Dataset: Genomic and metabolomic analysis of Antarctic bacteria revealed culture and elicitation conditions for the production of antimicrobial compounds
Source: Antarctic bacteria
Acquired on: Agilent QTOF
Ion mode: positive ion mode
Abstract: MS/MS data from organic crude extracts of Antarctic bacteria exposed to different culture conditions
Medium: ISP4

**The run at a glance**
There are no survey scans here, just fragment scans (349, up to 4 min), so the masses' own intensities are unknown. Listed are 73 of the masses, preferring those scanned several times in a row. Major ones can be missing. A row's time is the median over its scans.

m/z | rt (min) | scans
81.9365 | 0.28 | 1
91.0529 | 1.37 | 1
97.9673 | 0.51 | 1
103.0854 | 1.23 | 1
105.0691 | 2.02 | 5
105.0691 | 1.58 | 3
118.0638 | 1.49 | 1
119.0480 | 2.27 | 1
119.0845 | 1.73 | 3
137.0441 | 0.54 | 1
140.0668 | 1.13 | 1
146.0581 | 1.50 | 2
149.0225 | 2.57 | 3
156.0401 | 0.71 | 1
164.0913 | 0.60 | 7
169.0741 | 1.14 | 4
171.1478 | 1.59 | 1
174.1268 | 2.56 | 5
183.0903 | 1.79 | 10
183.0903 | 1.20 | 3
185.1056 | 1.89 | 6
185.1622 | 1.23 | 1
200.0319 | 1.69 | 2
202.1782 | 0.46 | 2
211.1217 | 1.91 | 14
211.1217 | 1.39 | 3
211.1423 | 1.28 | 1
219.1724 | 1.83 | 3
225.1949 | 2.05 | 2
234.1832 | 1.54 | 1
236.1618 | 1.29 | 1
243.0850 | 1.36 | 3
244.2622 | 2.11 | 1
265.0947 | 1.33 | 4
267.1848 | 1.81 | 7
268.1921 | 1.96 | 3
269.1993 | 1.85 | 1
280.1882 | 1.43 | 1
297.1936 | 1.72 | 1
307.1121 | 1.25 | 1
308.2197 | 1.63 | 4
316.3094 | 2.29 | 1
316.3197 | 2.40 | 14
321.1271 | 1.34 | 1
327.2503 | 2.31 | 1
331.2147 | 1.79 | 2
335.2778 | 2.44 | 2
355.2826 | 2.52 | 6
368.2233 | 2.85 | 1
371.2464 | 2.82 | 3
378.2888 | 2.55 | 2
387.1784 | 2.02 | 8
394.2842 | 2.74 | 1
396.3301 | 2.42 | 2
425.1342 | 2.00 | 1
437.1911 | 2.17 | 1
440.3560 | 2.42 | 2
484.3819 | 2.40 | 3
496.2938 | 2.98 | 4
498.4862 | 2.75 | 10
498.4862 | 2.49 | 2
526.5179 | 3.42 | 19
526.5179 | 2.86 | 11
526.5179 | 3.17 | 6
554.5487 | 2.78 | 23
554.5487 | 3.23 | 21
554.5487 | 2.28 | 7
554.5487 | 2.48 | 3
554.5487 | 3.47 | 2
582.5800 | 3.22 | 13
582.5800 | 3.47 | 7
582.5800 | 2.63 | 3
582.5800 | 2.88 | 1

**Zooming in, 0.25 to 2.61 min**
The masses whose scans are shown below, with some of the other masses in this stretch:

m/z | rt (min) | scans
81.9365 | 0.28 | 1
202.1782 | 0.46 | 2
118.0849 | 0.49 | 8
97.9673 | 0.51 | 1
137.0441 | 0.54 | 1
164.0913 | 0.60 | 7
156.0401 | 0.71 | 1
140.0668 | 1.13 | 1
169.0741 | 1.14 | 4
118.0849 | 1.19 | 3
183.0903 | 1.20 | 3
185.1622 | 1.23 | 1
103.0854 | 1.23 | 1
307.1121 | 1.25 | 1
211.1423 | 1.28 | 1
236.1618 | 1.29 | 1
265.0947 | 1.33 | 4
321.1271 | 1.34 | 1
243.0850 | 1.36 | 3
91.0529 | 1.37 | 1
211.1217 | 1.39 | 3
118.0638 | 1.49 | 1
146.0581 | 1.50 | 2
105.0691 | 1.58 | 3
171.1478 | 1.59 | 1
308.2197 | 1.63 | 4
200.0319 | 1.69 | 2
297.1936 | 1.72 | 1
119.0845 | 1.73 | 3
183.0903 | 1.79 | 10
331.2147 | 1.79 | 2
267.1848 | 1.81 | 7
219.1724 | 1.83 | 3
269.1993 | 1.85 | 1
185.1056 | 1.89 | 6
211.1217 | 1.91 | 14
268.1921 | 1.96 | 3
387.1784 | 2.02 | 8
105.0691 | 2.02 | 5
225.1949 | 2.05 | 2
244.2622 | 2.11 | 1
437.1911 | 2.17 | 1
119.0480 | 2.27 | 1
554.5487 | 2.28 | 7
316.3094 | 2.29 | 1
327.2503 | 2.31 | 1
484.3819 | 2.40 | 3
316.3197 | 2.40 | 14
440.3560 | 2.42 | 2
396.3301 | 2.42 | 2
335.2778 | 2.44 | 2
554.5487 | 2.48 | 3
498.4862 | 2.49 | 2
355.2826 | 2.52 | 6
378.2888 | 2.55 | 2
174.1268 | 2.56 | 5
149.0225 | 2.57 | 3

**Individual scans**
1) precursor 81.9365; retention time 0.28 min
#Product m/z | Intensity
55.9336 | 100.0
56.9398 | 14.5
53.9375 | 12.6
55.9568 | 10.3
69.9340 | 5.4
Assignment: Likely inorganic or metal-containing ion.

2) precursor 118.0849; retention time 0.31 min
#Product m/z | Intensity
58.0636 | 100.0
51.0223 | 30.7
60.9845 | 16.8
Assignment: Best ion formula, uncertain: C5H12NO2+.
Annotated peaks: m/z 51.0223 C4H3+; m/z 58.0636 C3H8N+ (loss of C2H4O2)

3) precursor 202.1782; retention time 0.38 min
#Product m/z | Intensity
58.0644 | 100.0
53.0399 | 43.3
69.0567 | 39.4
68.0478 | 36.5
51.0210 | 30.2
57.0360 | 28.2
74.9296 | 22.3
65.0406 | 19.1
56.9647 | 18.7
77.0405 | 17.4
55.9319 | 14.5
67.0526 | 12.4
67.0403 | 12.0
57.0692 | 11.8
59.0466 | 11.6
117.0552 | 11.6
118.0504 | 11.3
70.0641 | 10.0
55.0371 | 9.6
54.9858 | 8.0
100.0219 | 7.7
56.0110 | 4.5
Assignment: Ion C11H24NO2+, likely [M+H]+ of C11H23NO2; structure open. A better scan would help confirm this.
Annotated peaks: m/z 53.0399 C4H5+; m/z 57.0692 C4H9+ (loss of C7H15NO2); m/z 58.0644 C3H8N+ (loss of C8H16O2); m/z 67.0526 C5H7+; m/z 68.0478 C4H6N+; m/z 70.0641 C4H8N+ (loss of C7H16O2)

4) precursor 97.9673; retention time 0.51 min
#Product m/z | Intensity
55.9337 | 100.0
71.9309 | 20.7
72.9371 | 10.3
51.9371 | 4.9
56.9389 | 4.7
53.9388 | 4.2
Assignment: Likely inorganic or metal-containing ion.

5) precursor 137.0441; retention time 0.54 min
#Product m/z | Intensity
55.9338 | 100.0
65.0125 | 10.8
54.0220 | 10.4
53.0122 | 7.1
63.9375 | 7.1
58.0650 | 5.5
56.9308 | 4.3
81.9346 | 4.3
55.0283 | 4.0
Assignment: Best ion formula, uncertain: C5H5N4O+. Some main peaks are unassigned, so the spectrum may be mixed.

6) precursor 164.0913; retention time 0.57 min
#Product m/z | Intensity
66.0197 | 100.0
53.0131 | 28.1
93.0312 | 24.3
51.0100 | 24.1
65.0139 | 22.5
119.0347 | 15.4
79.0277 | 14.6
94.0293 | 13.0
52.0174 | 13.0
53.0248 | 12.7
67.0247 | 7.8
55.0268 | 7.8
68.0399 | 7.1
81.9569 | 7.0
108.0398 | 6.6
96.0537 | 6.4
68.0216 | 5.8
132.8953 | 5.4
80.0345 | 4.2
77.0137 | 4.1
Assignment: [M+H]+ of C7H9N5, probably 6-dimethylaminopurine, CN(C)c1ncnc2nc[nH]c12.
Chance of each structure for C7H9N5 [M+H]+: 6-dimethylaminopurine, CN(C)c1ncnc2nc[nH]c12 (0.84); not listed (0.16)
Annotated peaks: m/z 52.0174 C3H2N+ (loss of C4H8N4); m/z 53.0131 C2HN2+ (loss of C5H9N3); m/z 65.0139 C3HN2+ (loss of C4H9N3); m/z 77.0137 C4HN2+ (loss of C3H9N3); m/z 79.0277 C4H3N2+ (loss of C3H7N3); m/z 96.0537 C4H6N3+ (loss of C3H4N2); m/z 119.0347 C5H3N4+ (loss of C2H7N)

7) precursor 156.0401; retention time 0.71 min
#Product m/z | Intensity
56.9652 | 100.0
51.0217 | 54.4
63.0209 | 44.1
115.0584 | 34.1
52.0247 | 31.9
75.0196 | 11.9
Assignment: The ion is C8H7NNaO+. Another ion of the same compound would help confirm this. Some main peaks are unassigned, so the spectrum may be mixed.

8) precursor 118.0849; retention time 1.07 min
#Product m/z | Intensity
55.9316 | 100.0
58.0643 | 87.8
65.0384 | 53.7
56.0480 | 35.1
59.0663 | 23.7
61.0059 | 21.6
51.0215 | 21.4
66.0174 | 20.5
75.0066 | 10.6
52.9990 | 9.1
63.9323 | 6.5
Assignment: The ion is C5H12NO2+.
Annotated peaks: m/z 51.0215 C4H3+; m/z 56.0480 C3H6N+ (loss of C2H6O2); m/z 58.0643 C3H8N+ (loss of C2H4O2); m/z 65.0384 C5H5+ (loss of 2 H2O + NH3)

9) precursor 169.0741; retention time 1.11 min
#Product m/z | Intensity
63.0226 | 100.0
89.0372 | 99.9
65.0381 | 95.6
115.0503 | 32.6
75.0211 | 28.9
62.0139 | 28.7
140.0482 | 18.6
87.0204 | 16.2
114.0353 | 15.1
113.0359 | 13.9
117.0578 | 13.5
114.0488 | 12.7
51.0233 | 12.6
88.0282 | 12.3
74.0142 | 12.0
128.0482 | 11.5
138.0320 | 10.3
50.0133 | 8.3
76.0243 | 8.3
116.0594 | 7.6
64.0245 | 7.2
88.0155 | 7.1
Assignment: Tentatively Norharman, c1ccc2c(c1)[nH]c1cnccc12 (C11H8N2, [M+H]+).
Chance of each structure for C11H8N2 [M+H]+: Norharman, c1ccc2c(c1)[nH]c1cnccc12 (0.52); C1=Cc2c[nH]c3cccc(c23)C=N1 (0.04); not listed (0.44)
Annotated peaks: m/z 51.0233 C4H3+ (loss of C7H6N2); m/z 63.0226 C5H3+ (loss of C6H6N2); m/z 65.0381 C5H5+ (loss of C6H4N2); m/z 89.0372 C7H5+ (loss of C4H4N2); m/z 128.0482 C9H6N+ (loss of C2H3N); m/z 140.0482 C10H6N+ (loss of CH3N)

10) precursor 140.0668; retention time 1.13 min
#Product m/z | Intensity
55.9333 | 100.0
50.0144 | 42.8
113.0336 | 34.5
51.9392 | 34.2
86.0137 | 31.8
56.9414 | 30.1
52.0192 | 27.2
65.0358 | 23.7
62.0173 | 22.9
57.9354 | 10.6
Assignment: The ion is C5H11NNaO2+. Another ion of the same compound would help confirm this. Some main peaks are unassigned, so the spectrum may be mixed.

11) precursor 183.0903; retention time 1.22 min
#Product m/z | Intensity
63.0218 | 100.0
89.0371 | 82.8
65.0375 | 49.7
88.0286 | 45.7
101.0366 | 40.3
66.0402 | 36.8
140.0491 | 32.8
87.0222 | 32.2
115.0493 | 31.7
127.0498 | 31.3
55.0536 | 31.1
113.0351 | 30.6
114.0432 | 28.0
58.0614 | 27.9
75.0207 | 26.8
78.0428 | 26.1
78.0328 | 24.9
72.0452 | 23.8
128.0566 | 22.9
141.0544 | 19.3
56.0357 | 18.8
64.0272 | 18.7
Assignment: The ion is C12H11N2+. A better scan would help confirm this. Some main peaks are unassigned, so the spectrum may be mixed.

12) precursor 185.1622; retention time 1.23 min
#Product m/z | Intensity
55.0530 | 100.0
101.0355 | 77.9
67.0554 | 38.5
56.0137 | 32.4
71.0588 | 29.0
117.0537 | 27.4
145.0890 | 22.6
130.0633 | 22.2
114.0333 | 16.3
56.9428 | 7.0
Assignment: Best ion formula, uncertain: C10H21N2O+. A better scan would help confirm this.
Annotated peaks: m/z 55.0530 C4H7+ (loss of C6H14N2O); m/z 56.0137 C2H2NO+ (loss of C8H19N); m/z 67.0554 C5H7+ (loss of C5H14N2O); m/z 71.0588 C3H7N2+ (loss of C7H14O)

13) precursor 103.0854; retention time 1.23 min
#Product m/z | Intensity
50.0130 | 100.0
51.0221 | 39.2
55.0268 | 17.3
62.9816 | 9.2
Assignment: Best ion formula, uncertain: C4H11N2O+. A better scan would help confirm this. Some main peaks are unassigned, so the spectrum may be mixed.

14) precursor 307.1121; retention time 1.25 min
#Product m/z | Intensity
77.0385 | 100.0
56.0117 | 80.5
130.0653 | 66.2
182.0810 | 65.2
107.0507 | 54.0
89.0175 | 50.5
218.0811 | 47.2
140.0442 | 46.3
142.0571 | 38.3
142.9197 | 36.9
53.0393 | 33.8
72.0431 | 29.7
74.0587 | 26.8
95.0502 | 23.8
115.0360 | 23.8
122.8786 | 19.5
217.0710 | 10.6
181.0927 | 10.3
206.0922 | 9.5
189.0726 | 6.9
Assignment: Fragments with one fitting formula: 130.0653 C9H8N+, 95.0502 C6H7O+, 77.0385 C6H5+, 74.0587 C3H8NO+, 72.0431 C3H6NO+, 56.0117 C2H2NO+, 53.0393 C4H5+. Possible markers: 130.0653 (indole methylene).

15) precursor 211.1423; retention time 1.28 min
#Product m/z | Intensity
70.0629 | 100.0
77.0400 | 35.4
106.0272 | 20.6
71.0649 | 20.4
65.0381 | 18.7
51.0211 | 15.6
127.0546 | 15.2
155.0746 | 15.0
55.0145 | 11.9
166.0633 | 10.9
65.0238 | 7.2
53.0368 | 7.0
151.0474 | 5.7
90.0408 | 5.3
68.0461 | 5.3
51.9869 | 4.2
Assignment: The ion is C11H19N2O2+. A better scan would help confirm this. Some main peaks are unassigned, so the spectrum may be mixed.

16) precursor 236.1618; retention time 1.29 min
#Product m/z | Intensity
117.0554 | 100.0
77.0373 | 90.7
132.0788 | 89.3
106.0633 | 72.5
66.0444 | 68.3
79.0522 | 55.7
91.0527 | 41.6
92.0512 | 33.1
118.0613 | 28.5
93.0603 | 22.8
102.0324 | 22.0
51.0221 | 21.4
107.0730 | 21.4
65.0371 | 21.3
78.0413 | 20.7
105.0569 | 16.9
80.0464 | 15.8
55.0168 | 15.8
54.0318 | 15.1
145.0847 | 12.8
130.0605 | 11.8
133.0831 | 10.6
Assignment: Ion C14H22NO2+, likely [M+H]+ of C14H21NO2; structure open.
Annotated peaks: m/z 51.0221 C4H3+ (loss of C10H19NO2); m/z 55.0168 C3H3O+ (loss of C11H19NO); m/z 65.0371 C5H5+ (loss of C9H17NO2); m/z 77.0373 C6H5+ (loss of C8H17NO2); m/z 91.0527 C7H7+ (loss of C7H15NO2); m/z 102.0324 C7H4N+; m/z 106.0633 C7H8N+ (loss of C7H14O2); m/z 132.0788 C9H10N+ (loss of C5H12O2)

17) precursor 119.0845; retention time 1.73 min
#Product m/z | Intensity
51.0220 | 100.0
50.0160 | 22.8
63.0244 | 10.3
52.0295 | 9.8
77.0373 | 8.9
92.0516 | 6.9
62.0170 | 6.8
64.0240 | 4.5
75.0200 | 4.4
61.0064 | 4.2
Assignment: The ion is C9H11+.
Annotated peaks: m/z 51.0220 C4H3+ (loss of C5H8); m/z 77.0373 C6H5+ (loss of C3H6)

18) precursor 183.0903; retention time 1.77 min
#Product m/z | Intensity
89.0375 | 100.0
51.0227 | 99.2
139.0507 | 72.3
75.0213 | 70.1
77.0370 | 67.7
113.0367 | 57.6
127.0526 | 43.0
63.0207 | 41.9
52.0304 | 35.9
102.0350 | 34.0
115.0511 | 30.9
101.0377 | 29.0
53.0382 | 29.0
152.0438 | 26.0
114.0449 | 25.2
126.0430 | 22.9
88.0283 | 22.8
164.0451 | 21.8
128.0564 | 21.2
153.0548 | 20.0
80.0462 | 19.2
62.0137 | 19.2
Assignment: Ion C12H11N2+, likely [M+H]+ of C12H10N2; structure open.
Chance of each structure for C12H10N2 [M+H]+: 5,10-dihydrophenazine, c1ccc2c(c1)Nc1ccccc1N2 (0.07); 9H-carbazol-3-amine, Nc1ccc2[nH]c3ccccc3c2c1 (0.05); not listed (0.88)
Annotated peaks: m/z 51.0227 C4H3+ (loss of C8H8N2); m/z 53.0382 C4H5+ (loss of C8H6N2); m/z 77.0370 C6H5+ (loss of C6H6N2); m/z 89.0375 C7H5+ (loss of C5H6N2); m/z 101.0377 C8H5+ (loss of C4H6N2); m/z 102.0350 C7H4N+ (loss of C5H7N); m/z 113.0367 C9H5+ (loss of C3H6N2); m/z 127.0526 C10H7+ (loss of C2H4N2)

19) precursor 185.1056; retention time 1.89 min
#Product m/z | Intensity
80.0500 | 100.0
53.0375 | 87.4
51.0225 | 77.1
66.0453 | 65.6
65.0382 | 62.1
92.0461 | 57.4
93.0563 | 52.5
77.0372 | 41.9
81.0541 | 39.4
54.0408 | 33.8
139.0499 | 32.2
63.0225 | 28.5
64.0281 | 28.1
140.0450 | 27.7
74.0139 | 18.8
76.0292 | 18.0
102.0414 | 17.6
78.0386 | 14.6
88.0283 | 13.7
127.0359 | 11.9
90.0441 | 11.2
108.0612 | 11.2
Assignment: The ion is C12H13N2+.
Annotated peaks: m/z 51.0225 C4H3+ (loss of C8H10N2); m/z 53.0375 C4H5+ (loss of C8H8N2); m/z 63.0225 C5H3+ (loss of C7H10N2); m/z 65.0382 C5H5+ (loss of C7H8N2); m/z 77.0372 C6H5+ (loss of C6H8N2); m/z 80.0500 C5H6N+ (loss of C7H7N)

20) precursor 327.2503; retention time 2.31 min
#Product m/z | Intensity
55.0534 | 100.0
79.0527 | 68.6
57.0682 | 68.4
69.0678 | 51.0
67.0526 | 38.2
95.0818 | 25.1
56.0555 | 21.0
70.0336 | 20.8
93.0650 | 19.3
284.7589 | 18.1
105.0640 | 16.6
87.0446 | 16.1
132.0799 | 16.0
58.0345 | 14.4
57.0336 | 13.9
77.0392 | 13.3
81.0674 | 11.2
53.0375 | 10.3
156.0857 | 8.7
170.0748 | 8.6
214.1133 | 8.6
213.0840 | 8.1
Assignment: The ion is C19H35O4+.
Annotated peaks: m/z 53.0375 C4H5+; m/z 55.0534 C4H7+; m/z 57.0336 C3H5O+; m/z 57.0682 C4H9+; m/z 67.0526 C5H7+; m/z 77.0392 C6H5+; m/z 79.0527 C6H7+; m/z 87.0446 C4H7O2+

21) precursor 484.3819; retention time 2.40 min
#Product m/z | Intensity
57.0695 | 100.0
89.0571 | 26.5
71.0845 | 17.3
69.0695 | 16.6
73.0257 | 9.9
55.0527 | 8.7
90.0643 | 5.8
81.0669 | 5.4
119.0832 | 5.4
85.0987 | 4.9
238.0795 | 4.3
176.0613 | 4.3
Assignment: Ion C24H54NO8+, likely [M+NH4]+ of C24H50O8; structure open. Likely class: Organooxygen compounds.
Chance of each structure for C24H50O8 [M+NH4]+: CCCCCCCCCCOCCOCCOCCOCCOCCOCCOCCO (0.50); CC(C)CCCCCCCOCCOCCOCCOCCOCCOCCOCCO (0.05); CCCCCCCCOCCOCCOCCOCCOCCOCCOCCOCC (0.04); not listed (0.41)
Annotated peaks: m/z 55.0527 C4H7+; m/z 57.0695 C4H9+; m/z 69.0695 C5H9+; m/z 71.0845 C5H11+

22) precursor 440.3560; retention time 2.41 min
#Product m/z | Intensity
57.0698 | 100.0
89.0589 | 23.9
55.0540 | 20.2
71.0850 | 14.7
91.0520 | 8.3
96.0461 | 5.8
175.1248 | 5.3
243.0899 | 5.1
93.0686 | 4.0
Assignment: Ion C22H50NO7+, likely [M+NH4]+ of C22H46O7; structure open. Likely class: Organooxygen compounds.
Chance of each structure for C22H46O7 [M+NH4]+: CCCCCCCCCCOCCOCCOCCOCCOCCOCCO (0.50); not listed (0.50)
Annotated peaks: m/z 55.0540 C4H7+; m/z 57.0698 C4H9+; m/z 71.0850 C5H11+; m/z 89.0589 C4H9O2+; m/z 93.0686 C7H9+

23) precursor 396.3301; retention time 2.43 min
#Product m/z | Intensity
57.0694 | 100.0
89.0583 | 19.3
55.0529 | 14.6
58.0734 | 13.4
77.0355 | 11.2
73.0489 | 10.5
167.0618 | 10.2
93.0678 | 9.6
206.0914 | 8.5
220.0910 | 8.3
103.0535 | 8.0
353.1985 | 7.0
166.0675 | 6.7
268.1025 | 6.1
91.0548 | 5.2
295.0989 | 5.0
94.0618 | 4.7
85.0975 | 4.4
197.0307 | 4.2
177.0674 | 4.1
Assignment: Ion C20H46NO6+, likely [M+NH4]+ of C20H42O6; structure open. Likely class: Organooxygen compounds. A better scan would help confirm this.
Annotated peaks: m/z 55.0529 C4H7+; m/z 57.0694 C4H9+; m/z 89.0583 C4H9O2+; m/z 91.0548 C7H7+; m/z 103.0535 C8H7+

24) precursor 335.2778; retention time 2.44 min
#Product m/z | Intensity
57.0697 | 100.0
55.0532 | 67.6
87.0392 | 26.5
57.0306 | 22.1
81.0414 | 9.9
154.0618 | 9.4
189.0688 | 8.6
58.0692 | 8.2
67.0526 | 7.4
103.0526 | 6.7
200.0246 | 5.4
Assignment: Ion C18H39O5+, likely [M+H]+ of C18H38O5; structure open. Likely class: Organooxygen compounds. A better scan would help confirm this.
Chance of each structure for C18H38O5 [M+H]+: 2-[2-[2-(2-decoxyethoxy)ethoxy]ethoxy]ethanol, CCCCCCCCCCOCCOCCOCCOCCO (0.42); 2-[2-[2-[2-(3-methylnonoxy)ethoxy]ethoxy]ethoxy]ethanol, CCCCCCC(C)CCOCCOCCOCCOCCO (0.05); not listed (0.53)
Annotated peaks: m/z 55.0532 C4H7+; m/z 57.0697 C4H9+; m/z 67.0526 C5H7+; m/z 103.0526 C8H7+

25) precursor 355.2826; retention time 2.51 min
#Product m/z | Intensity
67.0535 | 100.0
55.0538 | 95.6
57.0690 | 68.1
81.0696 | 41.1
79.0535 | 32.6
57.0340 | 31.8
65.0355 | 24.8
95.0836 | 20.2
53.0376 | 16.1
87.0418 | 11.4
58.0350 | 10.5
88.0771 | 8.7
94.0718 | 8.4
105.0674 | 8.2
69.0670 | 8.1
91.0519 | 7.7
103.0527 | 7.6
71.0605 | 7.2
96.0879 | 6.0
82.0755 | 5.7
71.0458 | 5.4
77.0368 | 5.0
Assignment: The ion is C21H39O4+.
Annotated peaks: m/z 53.0376 C4H5+; m/z 55.0538 C4H7+; m/z 57.0340 C3H5O+; m/z 57.0690 C4H9+; m/z 67.0535 C5H7+; m/z 77.0368 C6H5+; m/z 79.0535 C6H7+; m/z 81.0696 C6H9+; m/z 95.0836 C7H11+; m/z 103.0527 C8H7+

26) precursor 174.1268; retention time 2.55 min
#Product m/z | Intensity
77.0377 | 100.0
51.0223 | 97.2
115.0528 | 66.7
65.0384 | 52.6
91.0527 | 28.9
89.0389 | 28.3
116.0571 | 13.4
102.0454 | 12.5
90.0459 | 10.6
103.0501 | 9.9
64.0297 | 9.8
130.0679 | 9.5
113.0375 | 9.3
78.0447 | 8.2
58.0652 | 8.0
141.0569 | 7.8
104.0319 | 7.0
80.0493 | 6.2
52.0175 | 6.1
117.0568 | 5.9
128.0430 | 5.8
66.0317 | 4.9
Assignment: The ion is C12H16N+.
Annotated peaks: m/z 51.0223 C4H3+ (loss of C8H13N); m/z 52.0175 C3H2N+ (loss of C9H14); m/z 58.0652 C3H8N+ (loss of C9H8); m/z 65.0384 C5H5+ (loss of C7H11N); m/z 77.0377 C6H5+ (loss of C6H11N); m/z 80.0493 C5H6N+ (loss of C7H10); m/z 89.0389 C7H5+ (loss of C5H11N); m/z 91.0527 C7H7+ (loss of C5H9N); m/z 115.0528 C9H7+ (loss of C3H9N)

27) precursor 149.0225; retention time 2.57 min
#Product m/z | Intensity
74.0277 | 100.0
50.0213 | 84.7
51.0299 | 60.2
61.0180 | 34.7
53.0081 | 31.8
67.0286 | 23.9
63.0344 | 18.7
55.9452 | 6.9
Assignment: Best ion formula, uncertain: C8H5O3+. Some main peaks are unassigned, so the spectrum may be mixed.

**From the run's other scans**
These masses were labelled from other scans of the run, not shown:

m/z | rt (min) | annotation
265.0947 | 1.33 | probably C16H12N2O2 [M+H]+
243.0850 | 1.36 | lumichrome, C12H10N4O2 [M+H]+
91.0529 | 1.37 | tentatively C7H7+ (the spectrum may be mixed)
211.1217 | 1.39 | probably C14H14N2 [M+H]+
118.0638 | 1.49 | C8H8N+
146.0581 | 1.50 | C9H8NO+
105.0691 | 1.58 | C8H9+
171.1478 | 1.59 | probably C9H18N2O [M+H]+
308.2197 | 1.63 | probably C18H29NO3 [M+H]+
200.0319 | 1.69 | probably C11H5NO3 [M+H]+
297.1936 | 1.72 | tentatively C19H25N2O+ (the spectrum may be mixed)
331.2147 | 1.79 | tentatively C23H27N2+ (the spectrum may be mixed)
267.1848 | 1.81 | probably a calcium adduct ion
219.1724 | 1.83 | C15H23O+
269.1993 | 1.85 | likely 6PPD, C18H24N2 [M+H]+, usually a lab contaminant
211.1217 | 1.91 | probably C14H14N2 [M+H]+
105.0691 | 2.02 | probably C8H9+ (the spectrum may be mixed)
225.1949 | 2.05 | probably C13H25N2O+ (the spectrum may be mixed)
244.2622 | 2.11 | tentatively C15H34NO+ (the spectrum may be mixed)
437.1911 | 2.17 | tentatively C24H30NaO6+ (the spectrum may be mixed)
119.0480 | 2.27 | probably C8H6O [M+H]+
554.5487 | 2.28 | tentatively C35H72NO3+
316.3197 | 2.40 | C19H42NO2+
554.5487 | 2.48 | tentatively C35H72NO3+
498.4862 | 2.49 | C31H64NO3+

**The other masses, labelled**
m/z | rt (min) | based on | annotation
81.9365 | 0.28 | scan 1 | probably an inorganic or metal-containing ion
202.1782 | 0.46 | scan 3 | probably C11H23NO2 [M+H]+
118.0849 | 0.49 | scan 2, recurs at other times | tentatively C5H12NO2+ (perhaps background, or a peak's tail)
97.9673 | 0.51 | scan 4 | probably an inorganic or metal-containing ion
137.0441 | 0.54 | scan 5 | tentatively C5H5N4O+ (the spectrum may be mixed)
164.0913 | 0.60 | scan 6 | likely 6-dimethylaminopurine, C7H9N5 [M+H]+
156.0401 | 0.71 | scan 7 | probably C8H7NNaO+ (the spectrum may be mixed)
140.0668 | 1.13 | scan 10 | probably C5H11NNaO2+ (the spectrum may be mixed)
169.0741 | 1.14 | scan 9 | tentatively Norharman, C11H8N2 [M+H]+
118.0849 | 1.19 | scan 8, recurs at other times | C5H12NO2+ (perhaps background, or a peak's tail)
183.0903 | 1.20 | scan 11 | probably C12H11N2+ (the spectrum may be mixed)
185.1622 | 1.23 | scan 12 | tentatively C10H21N2O+
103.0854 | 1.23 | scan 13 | tentatively C4H11N2O+ (the spectrum may be mixed)
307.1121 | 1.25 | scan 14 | no label
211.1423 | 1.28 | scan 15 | probably C11H19N2O2+ (the spectrum may be mixed)
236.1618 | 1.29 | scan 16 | probably C14H21NO2 [M+H]+
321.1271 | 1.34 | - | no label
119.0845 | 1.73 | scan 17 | C9H11+
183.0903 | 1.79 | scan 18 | probably C12H10N2 [M+H]+
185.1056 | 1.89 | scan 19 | C12H13N2+
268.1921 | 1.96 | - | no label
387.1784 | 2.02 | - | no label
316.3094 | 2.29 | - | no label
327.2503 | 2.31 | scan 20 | C19H35O4+
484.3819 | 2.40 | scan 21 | probably C24H50O8 [M+NH4]+
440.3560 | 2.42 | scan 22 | probably C22H46O7 [M+NH4]+
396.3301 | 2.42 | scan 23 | probably C20H42O6 [M+NH4]+
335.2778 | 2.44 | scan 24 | probably C18H38O5 [M+H]+
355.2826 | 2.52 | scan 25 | C21H39O4+
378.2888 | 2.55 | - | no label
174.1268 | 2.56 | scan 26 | C12H16N+
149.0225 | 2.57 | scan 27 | tentatively C8H5O3+ (the spectrum may be mixed)